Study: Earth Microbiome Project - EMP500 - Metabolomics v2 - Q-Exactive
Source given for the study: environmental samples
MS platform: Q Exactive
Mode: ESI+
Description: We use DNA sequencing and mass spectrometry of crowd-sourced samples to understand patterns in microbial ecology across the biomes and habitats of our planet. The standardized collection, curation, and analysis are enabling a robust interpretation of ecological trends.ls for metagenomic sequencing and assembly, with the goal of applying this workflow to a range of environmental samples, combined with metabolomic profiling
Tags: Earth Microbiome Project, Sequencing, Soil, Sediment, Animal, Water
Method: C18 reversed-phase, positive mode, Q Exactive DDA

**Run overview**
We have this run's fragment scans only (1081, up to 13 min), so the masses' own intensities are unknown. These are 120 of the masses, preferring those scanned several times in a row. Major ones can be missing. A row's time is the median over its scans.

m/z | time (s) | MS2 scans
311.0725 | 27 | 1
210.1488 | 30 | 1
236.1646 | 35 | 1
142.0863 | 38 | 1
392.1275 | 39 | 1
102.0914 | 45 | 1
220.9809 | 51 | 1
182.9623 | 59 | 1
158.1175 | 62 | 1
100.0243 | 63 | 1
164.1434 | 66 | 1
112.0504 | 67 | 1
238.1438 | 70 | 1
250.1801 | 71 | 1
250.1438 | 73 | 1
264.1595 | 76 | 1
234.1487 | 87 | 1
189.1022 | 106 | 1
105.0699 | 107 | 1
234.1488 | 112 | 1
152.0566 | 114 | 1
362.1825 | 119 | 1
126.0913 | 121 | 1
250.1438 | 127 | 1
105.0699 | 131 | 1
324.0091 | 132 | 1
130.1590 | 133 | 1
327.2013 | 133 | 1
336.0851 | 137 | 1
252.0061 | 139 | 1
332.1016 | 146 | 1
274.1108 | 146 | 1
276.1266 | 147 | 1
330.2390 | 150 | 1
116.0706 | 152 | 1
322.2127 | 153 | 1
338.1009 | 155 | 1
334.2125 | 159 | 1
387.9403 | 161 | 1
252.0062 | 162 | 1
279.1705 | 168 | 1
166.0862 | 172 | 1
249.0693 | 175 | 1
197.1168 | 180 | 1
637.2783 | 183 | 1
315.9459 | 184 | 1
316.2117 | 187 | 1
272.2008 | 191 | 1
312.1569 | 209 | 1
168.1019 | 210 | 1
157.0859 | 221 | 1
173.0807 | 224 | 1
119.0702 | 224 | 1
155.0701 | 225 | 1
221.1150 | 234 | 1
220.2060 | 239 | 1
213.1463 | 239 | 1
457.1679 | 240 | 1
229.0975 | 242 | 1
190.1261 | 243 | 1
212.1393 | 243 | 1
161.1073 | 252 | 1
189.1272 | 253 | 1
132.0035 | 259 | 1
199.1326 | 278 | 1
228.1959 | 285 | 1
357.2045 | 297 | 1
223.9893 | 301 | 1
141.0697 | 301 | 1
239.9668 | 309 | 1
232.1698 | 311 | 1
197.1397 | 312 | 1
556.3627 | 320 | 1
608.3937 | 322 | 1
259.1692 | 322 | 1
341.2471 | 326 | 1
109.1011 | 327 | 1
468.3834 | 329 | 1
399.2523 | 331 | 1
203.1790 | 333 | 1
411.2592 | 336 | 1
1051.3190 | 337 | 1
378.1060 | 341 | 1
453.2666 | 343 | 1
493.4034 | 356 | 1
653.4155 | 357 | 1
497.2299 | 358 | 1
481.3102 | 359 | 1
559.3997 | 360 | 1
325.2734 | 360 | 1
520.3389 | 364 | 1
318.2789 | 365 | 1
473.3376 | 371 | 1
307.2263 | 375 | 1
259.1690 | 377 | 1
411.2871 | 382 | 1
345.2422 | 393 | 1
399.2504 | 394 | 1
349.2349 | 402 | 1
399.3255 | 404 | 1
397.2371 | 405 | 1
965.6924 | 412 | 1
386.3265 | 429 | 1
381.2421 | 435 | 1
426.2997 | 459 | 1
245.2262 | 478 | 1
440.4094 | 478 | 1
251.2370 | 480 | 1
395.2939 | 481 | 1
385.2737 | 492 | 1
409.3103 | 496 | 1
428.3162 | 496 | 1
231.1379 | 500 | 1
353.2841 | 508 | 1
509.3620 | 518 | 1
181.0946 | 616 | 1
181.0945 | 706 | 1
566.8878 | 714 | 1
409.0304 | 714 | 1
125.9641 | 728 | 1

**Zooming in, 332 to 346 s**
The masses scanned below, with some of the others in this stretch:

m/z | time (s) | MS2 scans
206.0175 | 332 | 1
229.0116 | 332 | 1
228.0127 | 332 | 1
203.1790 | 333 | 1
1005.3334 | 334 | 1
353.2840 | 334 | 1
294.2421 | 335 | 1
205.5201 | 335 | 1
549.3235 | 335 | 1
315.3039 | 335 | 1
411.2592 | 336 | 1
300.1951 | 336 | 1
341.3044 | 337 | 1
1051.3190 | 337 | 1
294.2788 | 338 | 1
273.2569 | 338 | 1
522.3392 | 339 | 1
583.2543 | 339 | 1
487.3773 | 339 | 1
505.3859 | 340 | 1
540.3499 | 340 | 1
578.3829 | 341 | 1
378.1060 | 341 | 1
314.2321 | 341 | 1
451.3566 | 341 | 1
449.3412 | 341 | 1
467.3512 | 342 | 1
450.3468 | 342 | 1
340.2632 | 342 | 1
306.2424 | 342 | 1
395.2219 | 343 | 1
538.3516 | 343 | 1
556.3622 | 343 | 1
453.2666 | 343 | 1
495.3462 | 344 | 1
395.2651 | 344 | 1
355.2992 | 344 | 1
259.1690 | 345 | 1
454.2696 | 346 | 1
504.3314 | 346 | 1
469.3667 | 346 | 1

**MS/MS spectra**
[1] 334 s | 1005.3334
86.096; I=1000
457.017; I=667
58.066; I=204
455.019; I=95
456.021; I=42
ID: Fragments with one fitting formula: 86.096 C5H12N+, 58.066 C3H8N+. Often a marker: 86.096 (leucine or isoleucine immonium); isomers are possible.

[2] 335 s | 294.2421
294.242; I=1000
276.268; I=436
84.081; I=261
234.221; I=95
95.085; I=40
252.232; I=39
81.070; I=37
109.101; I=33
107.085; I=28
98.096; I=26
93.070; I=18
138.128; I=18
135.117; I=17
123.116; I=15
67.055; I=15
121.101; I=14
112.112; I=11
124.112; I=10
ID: Ion formula probably C18H32NO2+.

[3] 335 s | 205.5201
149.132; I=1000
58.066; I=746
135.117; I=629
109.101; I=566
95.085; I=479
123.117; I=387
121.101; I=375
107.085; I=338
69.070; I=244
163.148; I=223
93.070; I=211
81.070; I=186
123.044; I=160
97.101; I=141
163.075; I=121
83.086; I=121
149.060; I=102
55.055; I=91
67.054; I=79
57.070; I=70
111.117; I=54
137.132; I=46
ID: No annotation.

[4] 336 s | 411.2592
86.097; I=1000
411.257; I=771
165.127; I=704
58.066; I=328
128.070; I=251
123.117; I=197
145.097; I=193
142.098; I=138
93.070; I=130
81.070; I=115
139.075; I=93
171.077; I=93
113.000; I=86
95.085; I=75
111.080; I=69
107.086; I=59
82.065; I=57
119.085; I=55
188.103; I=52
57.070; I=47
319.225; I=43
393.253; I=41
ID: Ranked ion formulas (unconfirmed): C20H35N4O5+ 0.13. Fragments with one fitting formula: 171.077 C7H11N2O3+, 165.127 C11H17O+, 145.097 C6H13N2O2+, 142.098 C6H12N3O+, 128.070 C6H10NO2+, 123.117 C9H15+, 119.085 C9H11+, 111.080 C7H11O+, 107.086 C8H11+, 95.085 C7H11+, 93.070 C7H9+, 86.097 C5H12N+, 82.065 C5H8N+, 81.070 C6H9+, 58.066 C3H8N+. Often a marker: 86.097 (leucine or isoleucine immonium); isomers are possible.

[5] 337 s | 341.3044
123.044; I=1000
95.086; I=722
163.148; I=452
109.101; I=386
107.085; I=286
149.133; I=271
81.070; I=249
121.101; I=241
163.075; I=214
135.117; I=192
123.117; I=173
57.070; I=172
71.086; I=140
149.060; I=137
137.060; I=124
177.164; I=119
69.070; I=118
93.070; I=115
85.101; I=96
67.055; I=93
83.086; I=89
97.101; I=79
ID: C21H41O3+; most likely C21H40O3 as [M+H]+. No structure assigned.
Annotated peaks: 177.164 C13H21+; 163.148 C12H19+; 149.133 C11H17+; 135.117 C10H15+; 123.117 C9H15+; 121.101 C9H13+; 109.101 C8H13+; 107.085 C8H11+; 97.101 C7H13+; 95.086 C7H11+; 93.070 C7H9+; 85.101 C6H13+; 83.086 C6H11+; 81.070 C6H9+; 71.086 C5H11+; 69.070 C5H9+; 67.055 C5H7+; 57.070 C4H9+

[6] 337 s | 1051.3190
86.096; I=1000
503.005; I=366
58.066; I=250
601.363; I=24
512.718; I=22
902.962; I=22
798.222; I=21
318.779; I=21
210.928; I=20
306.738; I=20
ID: Fragments with one fitting formula: 86.096 C5H12N+, 58.066 C3H8N+. Often a marker: 86.096 (leucine or isoleucine immonium); isomers are possible.

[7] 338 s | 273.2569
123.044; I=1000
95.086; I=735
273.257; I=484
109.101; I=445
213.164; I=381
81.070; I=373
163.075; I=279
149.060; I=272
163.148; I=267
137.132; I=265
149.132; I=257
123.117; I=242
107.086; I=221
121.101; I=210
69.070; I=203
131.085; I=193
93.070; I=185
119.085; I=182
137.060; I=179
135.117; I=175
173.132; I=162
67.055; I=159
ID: Ion formula probably C20H33+. A better scan would help confirm this.
Annotated peaks: 273.257 C20H33+ (precursor); 173.132 C13H17+; 163.148 C12H19+; 149.132 C11H17+; 137.132 C10H17+; 135.117 C10H15+; 131.085 C10H11+; 123.117 C9H15+; 121.101 C9H13+; 119.085 C9H11+; 109.101 C8H13+; 107.086 C8H11+; 95.086 C7H11+; 93.070 C7H9+; 81.070 C6H9+; 69.070 C5H9+; 67.055 C5H7+

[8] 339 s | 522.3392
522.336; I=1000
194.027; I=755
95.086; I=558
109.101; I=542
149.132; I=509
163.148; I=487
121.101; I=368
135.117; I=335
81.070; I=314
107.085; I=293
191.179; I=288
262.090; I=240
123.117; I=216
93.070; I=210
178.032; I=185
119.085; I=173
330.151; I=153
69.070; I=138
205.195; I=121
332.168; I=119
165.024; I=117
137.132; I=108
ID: Ranked ion formulas (unconfirmed): C27H49NNaO7+ 0.12. Fragments with one fitting formula: 163.148 C12H19+, 149.132 C11H17+, 137.132 C10H17+, 135.117 C10H15+, 123.117 C9H15+, 121.101 C9H13+, 119.085 C9H11+, 109.101 C8H13+, 107.085 C8H11+, 95.086 C7H11+, 93.070 C7H9+, 81.070 C6H9+, 69.070 C5H9+.

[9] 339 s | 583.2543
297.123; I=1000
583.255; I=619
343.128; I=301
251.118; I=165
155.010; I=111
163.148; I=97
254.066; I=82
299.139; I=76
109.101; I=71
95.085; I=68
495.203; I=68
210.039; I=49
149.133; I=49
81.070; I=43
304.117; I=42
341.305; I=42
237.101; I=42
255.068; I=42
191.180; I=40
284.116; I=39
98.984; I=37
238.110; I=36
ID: C33H35N4O6+; most likely C33H34N4O6 as [M+H]+. No structure assigned.
Annotated peaks: 583.255 C33H35N4O6+ (precursor); 495.203 C29H27N4O4+ (C4H8O2 lost); 343.128 C18H19N2O5+; 304.117 C16H18NO5+; 299.139 C17H19N2O3+; 297.123 C17H17N2O3+; 254.066 C11H12NO6+; 251.118 C16H15N2O+; 210.039 C9H8NO5+; 191.180 C14H23+; 163.148 C12H19+; 149.133 C11H17+; 109.101 C8H13+; 95.085 C7H11+; 81.070 C6H9+

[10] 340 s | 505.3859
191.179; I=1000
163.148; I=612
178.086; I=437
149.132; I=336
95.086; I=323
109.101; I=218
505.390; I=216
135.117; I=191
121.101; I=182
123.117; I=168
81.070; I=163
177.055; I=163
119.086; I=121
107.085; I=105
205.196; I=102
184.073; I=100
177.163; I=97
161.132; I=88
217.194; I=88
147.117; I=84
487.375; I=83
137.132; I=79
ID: Ranked ion formulas (unconfirmed): C26H53N2O7+ 0.19. Fragments with one fitting formula: 163.148 C12H19+, 161.132 C12H17+, 149.132 C11H17+, 147.117 C11H15+, 137.132 C10H17+, 135.117 C10H15+, 123.117 C9H15+, 121.101 C9H13+, 119.086 C9H11+, 109.101 C8H13+, 107.085 C8H11+, 95.086 C7H11+, 81.070 C6H9+.

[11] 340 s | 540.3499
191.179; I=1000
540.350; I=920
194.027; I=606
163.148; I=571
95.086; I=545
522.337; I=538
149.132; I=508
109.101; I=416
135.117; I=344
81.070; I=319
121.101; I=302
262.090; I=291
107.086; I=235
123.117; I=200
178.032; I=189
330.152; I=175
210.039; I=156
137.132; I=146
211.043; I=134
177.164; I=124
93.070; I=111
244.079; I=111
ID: Ranked ion formulas (unconfirmed): C27H51NNaO8+ 0.82. Top candidate: [M+Na]+ of C27H51NO8. If C27H51NNaO8+: assigned product ions: 330.152 C13H25NNaO7+, 262.090 C8H17NNaO7+, 244.079 C8H15NNaO6+, 210.039 C9H8NO5+, 194.027 C3H9NNaO7+, 191.179 C14H23+, 178.032 C3H9NNaO6+, 177.164 C13H21+, 163.148 C12H19+, 149.132 C11H17+, 137.132 C10H17+, 135.117 C10H15+, 123.117 C9H15+, 121.101 C9H13+, 109.101 C8H13+, 107.086 C8H11+, 95.086 C7H11+, 93.070 C7H9+, 81.070 C6H9+.

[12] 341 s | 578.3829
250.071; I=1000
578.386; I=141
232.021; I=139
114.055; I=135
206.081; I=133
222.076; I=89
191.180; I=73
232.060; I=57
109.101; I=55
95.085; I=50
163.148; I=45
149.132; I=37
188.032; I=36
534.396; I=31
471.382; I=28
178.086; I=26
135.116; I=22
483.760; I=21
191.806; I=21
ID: Ranked ion formulas (unconfirmed): C29H57NO8P+ 0.14. Fragments with one fitting formula: 114.055 C5H8NO2+, 109.101 C8H13+.

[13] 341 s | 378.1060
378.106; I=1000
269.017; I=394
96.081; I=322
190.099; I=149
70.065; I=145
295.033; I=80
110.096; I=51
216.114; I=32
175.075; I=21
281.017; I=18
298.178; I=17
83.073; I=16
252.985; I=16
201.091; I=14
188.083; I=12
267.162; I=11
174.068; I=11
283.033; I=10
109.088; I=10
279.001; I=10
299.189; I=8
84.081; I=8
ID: Ranked ion formulas (unconfirmed): C19H25BrNO2+ 0.57; C13H21N3O8P+ 0.23. Top candidate: [M+H]+ of C19H24BrNO2. If C19H25BrNO2+: assigned product ions: 295.033 C14H16BrO2+, 281.017 C13H14BrO2+, 269.017 C12H14BrO2+, 252.985 C11H10BrO2+, 175.075 C11H11O2+, 110.096 C7H12N+, 96.081 C6H10N+, 70.065 C4H8N+.

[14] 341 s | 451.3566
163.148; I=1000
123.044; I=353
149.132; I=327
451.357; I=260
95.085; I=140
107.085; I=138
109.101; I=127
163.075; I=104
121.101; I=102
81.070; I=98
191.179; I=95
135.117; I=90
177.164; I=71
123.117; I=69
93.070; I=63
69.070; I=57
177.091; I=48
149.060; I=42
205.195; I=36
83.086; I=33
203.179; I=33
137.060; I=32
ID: Composition C31H47O2+; not identified further.
Candidates, with the chance of each: CC(C)=CCCC(C)=CCCC(C)=CCCC(C)=CCCC(C)(O)CCc1cccc(O)c1O as [M+H-H2O]+ (0.05); coscinoquinol, (rel)-, CC(=CCc1cc(O)ccc1O)CCCC(C)=CCC1C(C)=CCC2C(C)(C)CCCC12C as [M+H]+ (0.05); CC(=CCc1cc(O)ccc1O)CCCC(C)C(O)CC1C(C)=CCC2C(C)(C)CCCC12C as [M+H-H2O]+ (0.05); CC(C)=CCCC(C)=CCCC(C)=CCCC(C)=CCCC1(C)CCc2cc(O)ccc2O1 as [M+H]+ (0.04); none of these (0.81)
Annotated peaks: 451.357 C31H47O2+ (precursor); 191.179 C14H23+; 177.164 C13H21+; 177.091 C11H13O2+; 163.148 C12H19+; 163.075 C10H11O2+; 149.132 C11H17+; 149.060 C9H9O2+; 135.117 C10H15+; 123.117 C9H15+; 123.044 C7H7O2+; 121.101 C9H13+; 109.101 C8H13+; 107.085 C8H11+; 95.085 C7H11+; 93.070 C7H9+; 81.070 C6H9+; 69.070 C5H9+

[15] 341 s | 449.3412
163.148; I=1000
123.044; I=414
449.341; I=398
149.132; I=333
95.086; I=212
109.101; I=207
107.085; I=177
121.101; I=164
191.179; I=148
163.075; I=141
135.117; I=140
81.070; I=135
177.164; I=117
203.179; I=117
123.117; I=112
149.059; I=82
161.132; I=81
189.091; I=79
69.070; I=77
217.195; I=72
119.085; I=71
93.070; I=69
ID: Ion formula probably C31H45O2+. Class: Prenol lipids.
Annotated peaks: 449.341 C31H45O2+ (precursor); 217.195 C16H25+; 203.179 C15H23+; 191.179 C14H23+; 189.091 C12H13O2+; 177.164 C13H21+; 163.148 C12H19+; 163.075 C10H11O2+; 161.132 C12H17+; 149.132 C11H17+; 149.059 C9H9O2+; 135.117 C10H15+; 123.117 C9H15+; 123.044 C7H7O2+; 121.101 C9H13+; 119.085 C9H11+; 109.101 C8H13+; 107.085 C8H11+; 95.086 C7H11+; 93.070 C7H9+; 81.070 C6H9+; 69.070 C5H9+

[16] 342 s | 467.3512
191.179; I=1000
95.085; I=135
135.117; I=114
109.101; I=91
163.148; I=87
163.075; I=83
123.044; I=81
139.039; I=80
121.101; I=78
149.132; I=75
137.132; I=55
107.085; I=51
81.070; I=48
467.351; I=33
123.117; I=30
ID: Composition C31H47O3+; not identified further.
Annotated peaks: 467.351 C31H47O3+ (precursor); 191.179 C14H23+; 163.148 C12H19+; 163.075 C10H11O2+; 149.132 C11H17+; 139.039 C7H7O3+; 137.132 C10H17+; 135.117 C10H15+; 123.044 C7H7O2+; 121.101 C9H13+; 109.101 C8H13+; 107.085 C8H11+; 95.085 C7H11+; 81.070 C6H9+

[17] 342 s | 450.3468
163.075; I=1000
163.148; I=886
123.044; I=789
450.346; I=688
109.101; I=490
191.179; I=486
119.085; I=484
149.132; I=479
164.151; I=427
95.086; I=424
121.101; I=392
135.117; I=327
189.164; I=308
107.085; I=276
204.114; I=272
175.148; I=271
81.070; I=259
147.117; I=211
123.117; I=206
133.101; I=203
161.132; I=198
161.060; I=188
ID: Fragments with one fitting formula: 163.148 C12H19+, 161.132 C12H17+, 149.132 C11H17+, 147.117 C11H15+, 135.117 C10H15+, 133.101 C10H13+, 123.117 C9H15+, 123.044 C7H7O2+, 121.101 C9H13+, 119.085 C9H11+, 109.101 C8H13+, 107.085 C8H11+, 95.086 C7H11+, 81.070 C6H9+.

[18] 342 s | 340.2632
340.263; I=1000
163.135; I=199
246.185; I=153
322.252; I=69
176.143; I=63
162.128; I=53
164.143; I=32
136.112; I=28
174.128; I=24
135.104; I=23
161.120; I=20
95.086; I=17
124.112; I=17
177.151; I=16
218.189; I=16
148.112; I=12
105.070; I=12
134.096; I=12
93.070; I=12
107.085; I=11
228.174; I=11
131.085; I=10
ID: C23H34NO+; most likely C23H33NO as [M+H]+. No structure assigned.
Annotated peaks: 340.263 C23H34NO+ (precursor); 322.252 C23H32N+ (H2O lost); 246.185 C16H24NO+ (C7H10 lost); 218.189 C15H24N+; 176.143 C12H18N+; 174.128 C12H16N+; 164.143 C11H18N+; 163.135 C11H17N+•; 162.128 C11H16N+; 148.112 C10H14N+; 136.112 C9H14N+; 135.104 C9H13N+•; 134.096 C9H12N+; 131.085 C10H11+; 124.112 C8H14N+; 107.085 C8H11+; 105.070 C8H9+; 95.086 C7H11+; 93.070 C7H9+

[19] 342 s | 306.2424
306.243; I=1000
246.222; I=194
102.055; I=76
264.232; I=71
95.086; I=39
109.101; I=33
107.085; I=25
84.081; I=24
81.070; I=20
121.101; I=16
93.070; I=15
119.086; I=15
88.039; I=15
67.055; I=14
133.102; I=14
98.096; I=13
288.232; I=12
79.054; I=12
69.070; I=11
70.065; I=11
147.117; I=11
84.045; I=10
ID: Composition C19H32NO2+; not identified further.
Annotated peaks: 306.243 C19H32NO2+ (precursor); 288.232 C19H30NO+ (H2O lost); 264.232 C17H30NO+ (C2H2O lost); 246.222 C17H28N+ (C2H4O2 lost); 147.117 C11H15+; 133.102 C10H13+; 121.101 C9H13+; 119.086 C9H11+; 109.101 C8H13+; 107.085 C8H11+; 102.055 C4H8NO2+; 98.096 C6H12N+; 95.086 C7H11+; 93.070 C7H9+; 88.039 C3H6NO2+; 84.081 C5H10N+; 84.045 C4H6NO+; 81.070 C6H9+; 79.054 C6H7+; 70.065 C4H8N+; 69.070 C5H9+; 67.055 C5H7+

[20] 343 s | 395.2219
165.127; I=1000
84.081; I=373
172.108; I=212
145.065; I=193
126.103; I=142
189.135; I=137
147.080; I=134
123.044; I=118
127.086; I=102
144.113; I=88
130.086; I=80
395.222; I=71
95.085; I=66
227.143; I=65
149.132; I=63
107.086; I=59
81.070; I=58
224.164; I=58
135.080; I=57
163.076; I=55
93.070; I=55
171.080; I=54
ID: Ranked ion formulas (unconfirmed): C18H31N6O2S+ 0.82. Top candidate: [M+H]+ of C18H30N6O2S. If C18H31N6O2S+: peaks explained: 224.164 C13H22NO2+, 189.135 C7H17N4O2+, 172.108 C7H14N3O2+, 171.080 C12H11O+, 165.127 C11H17O+, 149.132 C11H17+, 147.080 C10H11O+, 145.065 C10H9O+, 144.113 C6H14N3O+, 135.080 C9H11O+, 130.086 C6H12NO2+, 127.086 C6H11N2O+, 126.103 C6H12N3+, 123.044 C7H7O2+, 107.086 C8H11+, 95.085 C7H11+, 93.070 C7H9+, 84.081 C5H10N+, 81.070 C6H9+.

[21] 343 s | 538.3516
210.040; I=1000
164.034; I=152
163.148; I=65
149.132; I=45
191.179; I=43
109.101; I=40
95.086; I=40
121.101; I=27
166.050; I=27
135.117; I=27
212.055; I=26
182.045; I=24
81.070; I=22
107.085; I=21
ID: Ranked ion formulas (unconfirmed): C33H48NO5+ 0.59. If C33H48NO5+: peaks explained: 210.040 C9H8NO5+, 191.179 C14H23+, 164.034 C8H6NO3+, 163.148 C12H19+, 149.132 C11H17+, 109.101 C8H13+.

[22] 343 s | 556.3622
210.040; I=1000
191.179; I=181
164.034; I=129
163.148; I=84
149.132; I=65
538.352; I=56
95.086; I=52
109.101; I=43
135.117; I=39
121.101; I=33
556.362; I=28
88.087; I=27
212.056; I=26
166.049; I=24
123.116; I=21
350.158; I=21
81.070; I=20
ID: Ranked ion formulas (unconfirmed): C33H50NO6+ 0.73; C26H55NO9P+ 0.23. If C33H50NO6+: peaks explained: 538.352 C33H48NO5+, 210.040 C9H8NO5+, 191.179 C14H23+, 164.034 C8H6NO3+, 163.148 C12H19+, 149.132 C11H17+, 109.101 C8H13+, 95.086 C7H11+.

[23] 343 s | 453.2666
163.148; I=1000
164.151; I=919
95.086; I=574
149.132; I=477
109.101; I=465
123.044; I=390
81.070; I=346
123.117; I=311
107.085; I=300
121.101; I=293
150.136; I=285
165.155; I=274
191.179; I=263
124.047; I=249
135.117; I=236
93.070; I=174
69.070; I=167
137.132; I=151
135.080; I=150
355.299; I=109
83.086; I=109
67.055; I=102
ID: Fragments with one fitting formula: 163.148 C12H19+, 149.132 C11H17+, 137.132 C10H17+, 135.117 C10H15+, 135.080 C9H11O+, 123.117 C9H15+, 123.044 C7H7O2+, 121.101 C9H13+, 109.101 C8H13+, 107.085 C8H11+, 95.086 C7H11+, 93.070 C7H9+, 83.086 C6H11+, 81.070 C6H9+, 69.070 C5H9+, 67.055 C5H7+.

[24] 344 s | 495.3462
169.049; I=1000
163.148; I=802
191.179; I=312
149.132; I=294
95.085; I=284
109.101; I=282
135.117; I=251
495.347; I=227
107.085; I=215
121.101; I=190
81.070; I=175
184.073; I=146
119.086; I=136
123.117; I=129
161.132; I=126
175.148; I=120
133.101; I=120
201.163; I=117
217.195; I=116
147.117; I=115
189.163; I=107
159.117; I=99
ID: Ion formula probably C32H47O4+.
Annotated peaks: 495.347 C32H47O4+ (precursor); 217.195 C16H25+; 201.163 C15H21+; 191.179 C14H23+; 189.163 C14H21+; 175.148 C13H19+; 169.049 C8H9O4+; 163.148 C12H19+; 161.132 C12H17+; 159.117 C12H15+; 149.132 C11H17+; 147.117 C11H15+; 135.117 C10H15+; 133.101 C10H13+; 123.117 C9H15+; 121.101 C9H13+; 119.086 C9H11+; 109.101 C8H13+; 107.085 C8H11+; 95.085 C7H11+; 81.070 C6H9+

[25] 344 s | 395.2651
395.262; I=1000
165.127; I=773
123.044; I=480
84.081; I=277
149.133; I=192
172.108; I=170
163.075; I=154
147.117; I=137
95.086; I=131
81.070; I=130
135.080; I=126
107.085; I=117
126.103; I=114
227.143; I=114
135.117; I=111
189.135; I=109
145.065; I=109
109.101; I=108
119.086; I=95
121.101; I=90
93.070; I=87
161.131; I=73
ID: Fragments with one fitting formula: 172.108 C7H14N3O2+, 165.127 C11H17O+, 149.133 C11H17+, 147.117 C11H15+, 135.117 C10H15+, 135.080 C9H11O+, 126.103 C6H12N3+, 123.044 C7H7O2+, 121.101 C9H13+, 119.086 C9H11+, 109.101 C8H13+, 107.085 C8H11+, 95.086 C7H11+, 93.070 C7H9+, 84.081 C5H10N+, 81.070 C6H9+. Often a marker: 84.081 (lysine or pipecolate immonium); isomers are possible.

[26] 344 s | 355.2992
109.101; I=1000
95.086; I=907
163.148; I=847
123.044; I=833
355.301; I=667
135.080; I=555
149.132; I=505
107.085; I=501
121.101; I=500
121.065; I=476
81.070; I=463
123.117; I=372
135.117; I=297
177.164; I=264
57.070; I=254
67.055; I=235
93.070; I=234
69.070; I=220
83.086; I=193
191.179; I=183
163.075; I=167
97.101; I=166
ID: Composition C25H39O+; not identified further. Class: Prenol lipids.
Candidates for C25H40O2 [M+H-H2O]+, with the chance of each: CC1(C)CCCC2(C)C1CCC1(C)C(CCc3ccoc3)C(CO)CCC12 (0.07); 3,7,11,15,19-pentamethylicosa-2,6,10,14,18-pentaenoic acid, CC(C)=CCCC(C)=CCCC(C)=CCCC(C)=CCCC(C)=CC(=O)O (0.06); CC1=CCCC2C1(C)CCC(C)C2(C)CCC(CO)CCCc1ccoc1 (0.04); CC(=CCCC(CO)CCCc1ccoc1)CCC1C(C)=CCCC1(C)C (0.03); none of these (0.80)
Annotated peaks: 355.301 C25H39O+ (precursor); 191.179 C14H23+; 177.164 C13H21+; 163.148 C12H19+; 149.132 C11H17+; 135.117 C10H15+; 135.080 C9H11O+; 123.117 C9H15+; 121.101 C9H13+; 121.065 C8H9O+; 109.101 C8H13+; 107.085 C8H11+; 97.101 C7H13+; 95.086 C7H11+; 93.070 C7H9+; 83.086 C6H11+; 81.070 C6H9+; 69.070 C5H9+; 67.055 C5H7+; 57.070 C4H9+

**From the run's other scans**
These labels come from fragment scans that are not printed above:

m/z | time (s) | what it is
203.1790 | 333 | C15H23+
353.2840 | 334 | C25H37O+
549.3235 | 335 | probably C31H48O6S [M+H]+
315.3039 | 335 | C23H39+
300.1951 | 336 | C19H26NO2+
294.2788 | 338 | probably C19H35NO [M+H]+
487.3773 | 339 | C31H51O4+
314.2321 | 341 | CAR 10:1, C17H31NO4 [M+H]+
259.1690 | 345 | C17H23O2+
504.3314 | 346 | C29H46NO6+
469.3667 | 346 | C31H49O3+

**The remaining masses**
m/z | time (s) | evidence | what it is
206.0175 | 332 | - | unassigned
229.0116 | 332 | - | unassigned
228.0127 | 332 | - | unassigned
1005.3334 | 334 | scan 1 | unassigned
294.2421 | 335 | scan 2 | tentatively C18H32NO2+
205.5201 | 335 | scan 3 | unassigned
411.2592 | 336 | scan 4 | unassigned
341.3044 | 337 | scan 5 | probably C21H40O3 [M+H]+
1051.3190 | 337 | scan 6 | unassigned
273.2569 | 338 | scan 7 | tentatively C20H33+
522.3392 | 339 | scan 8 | unassigned
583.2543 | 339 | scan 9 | probably C33H34N4O6 [M+H]+
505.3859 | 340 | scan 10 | unassigned
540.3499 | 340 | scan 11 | unassigned
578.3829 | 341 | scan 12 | unassigned
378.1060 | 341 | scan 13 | unassigned
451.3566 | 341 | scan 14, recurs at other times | C31H47O2+ (perhaps background, or a peak's tail)
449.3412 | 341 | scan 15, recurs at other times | tentatively C31H45O2+ (perhaps background, or a peak's tail)
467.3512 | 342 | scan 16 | C31H47O3+
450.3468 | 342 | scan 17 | unassigned
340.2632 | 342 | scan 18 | probably C23H33NO [M+H]+
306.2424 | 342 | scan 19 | C19H32NO2+
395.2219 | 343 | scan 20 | unassigned
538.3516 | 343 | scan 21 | unassigned
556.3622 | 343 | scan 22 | unassigned
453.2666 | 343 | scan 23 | unassigned
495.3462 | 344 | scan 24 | tentatively C32H47O4+
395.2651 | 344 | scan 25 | unassigned
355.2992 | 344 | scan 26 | C25H39O+
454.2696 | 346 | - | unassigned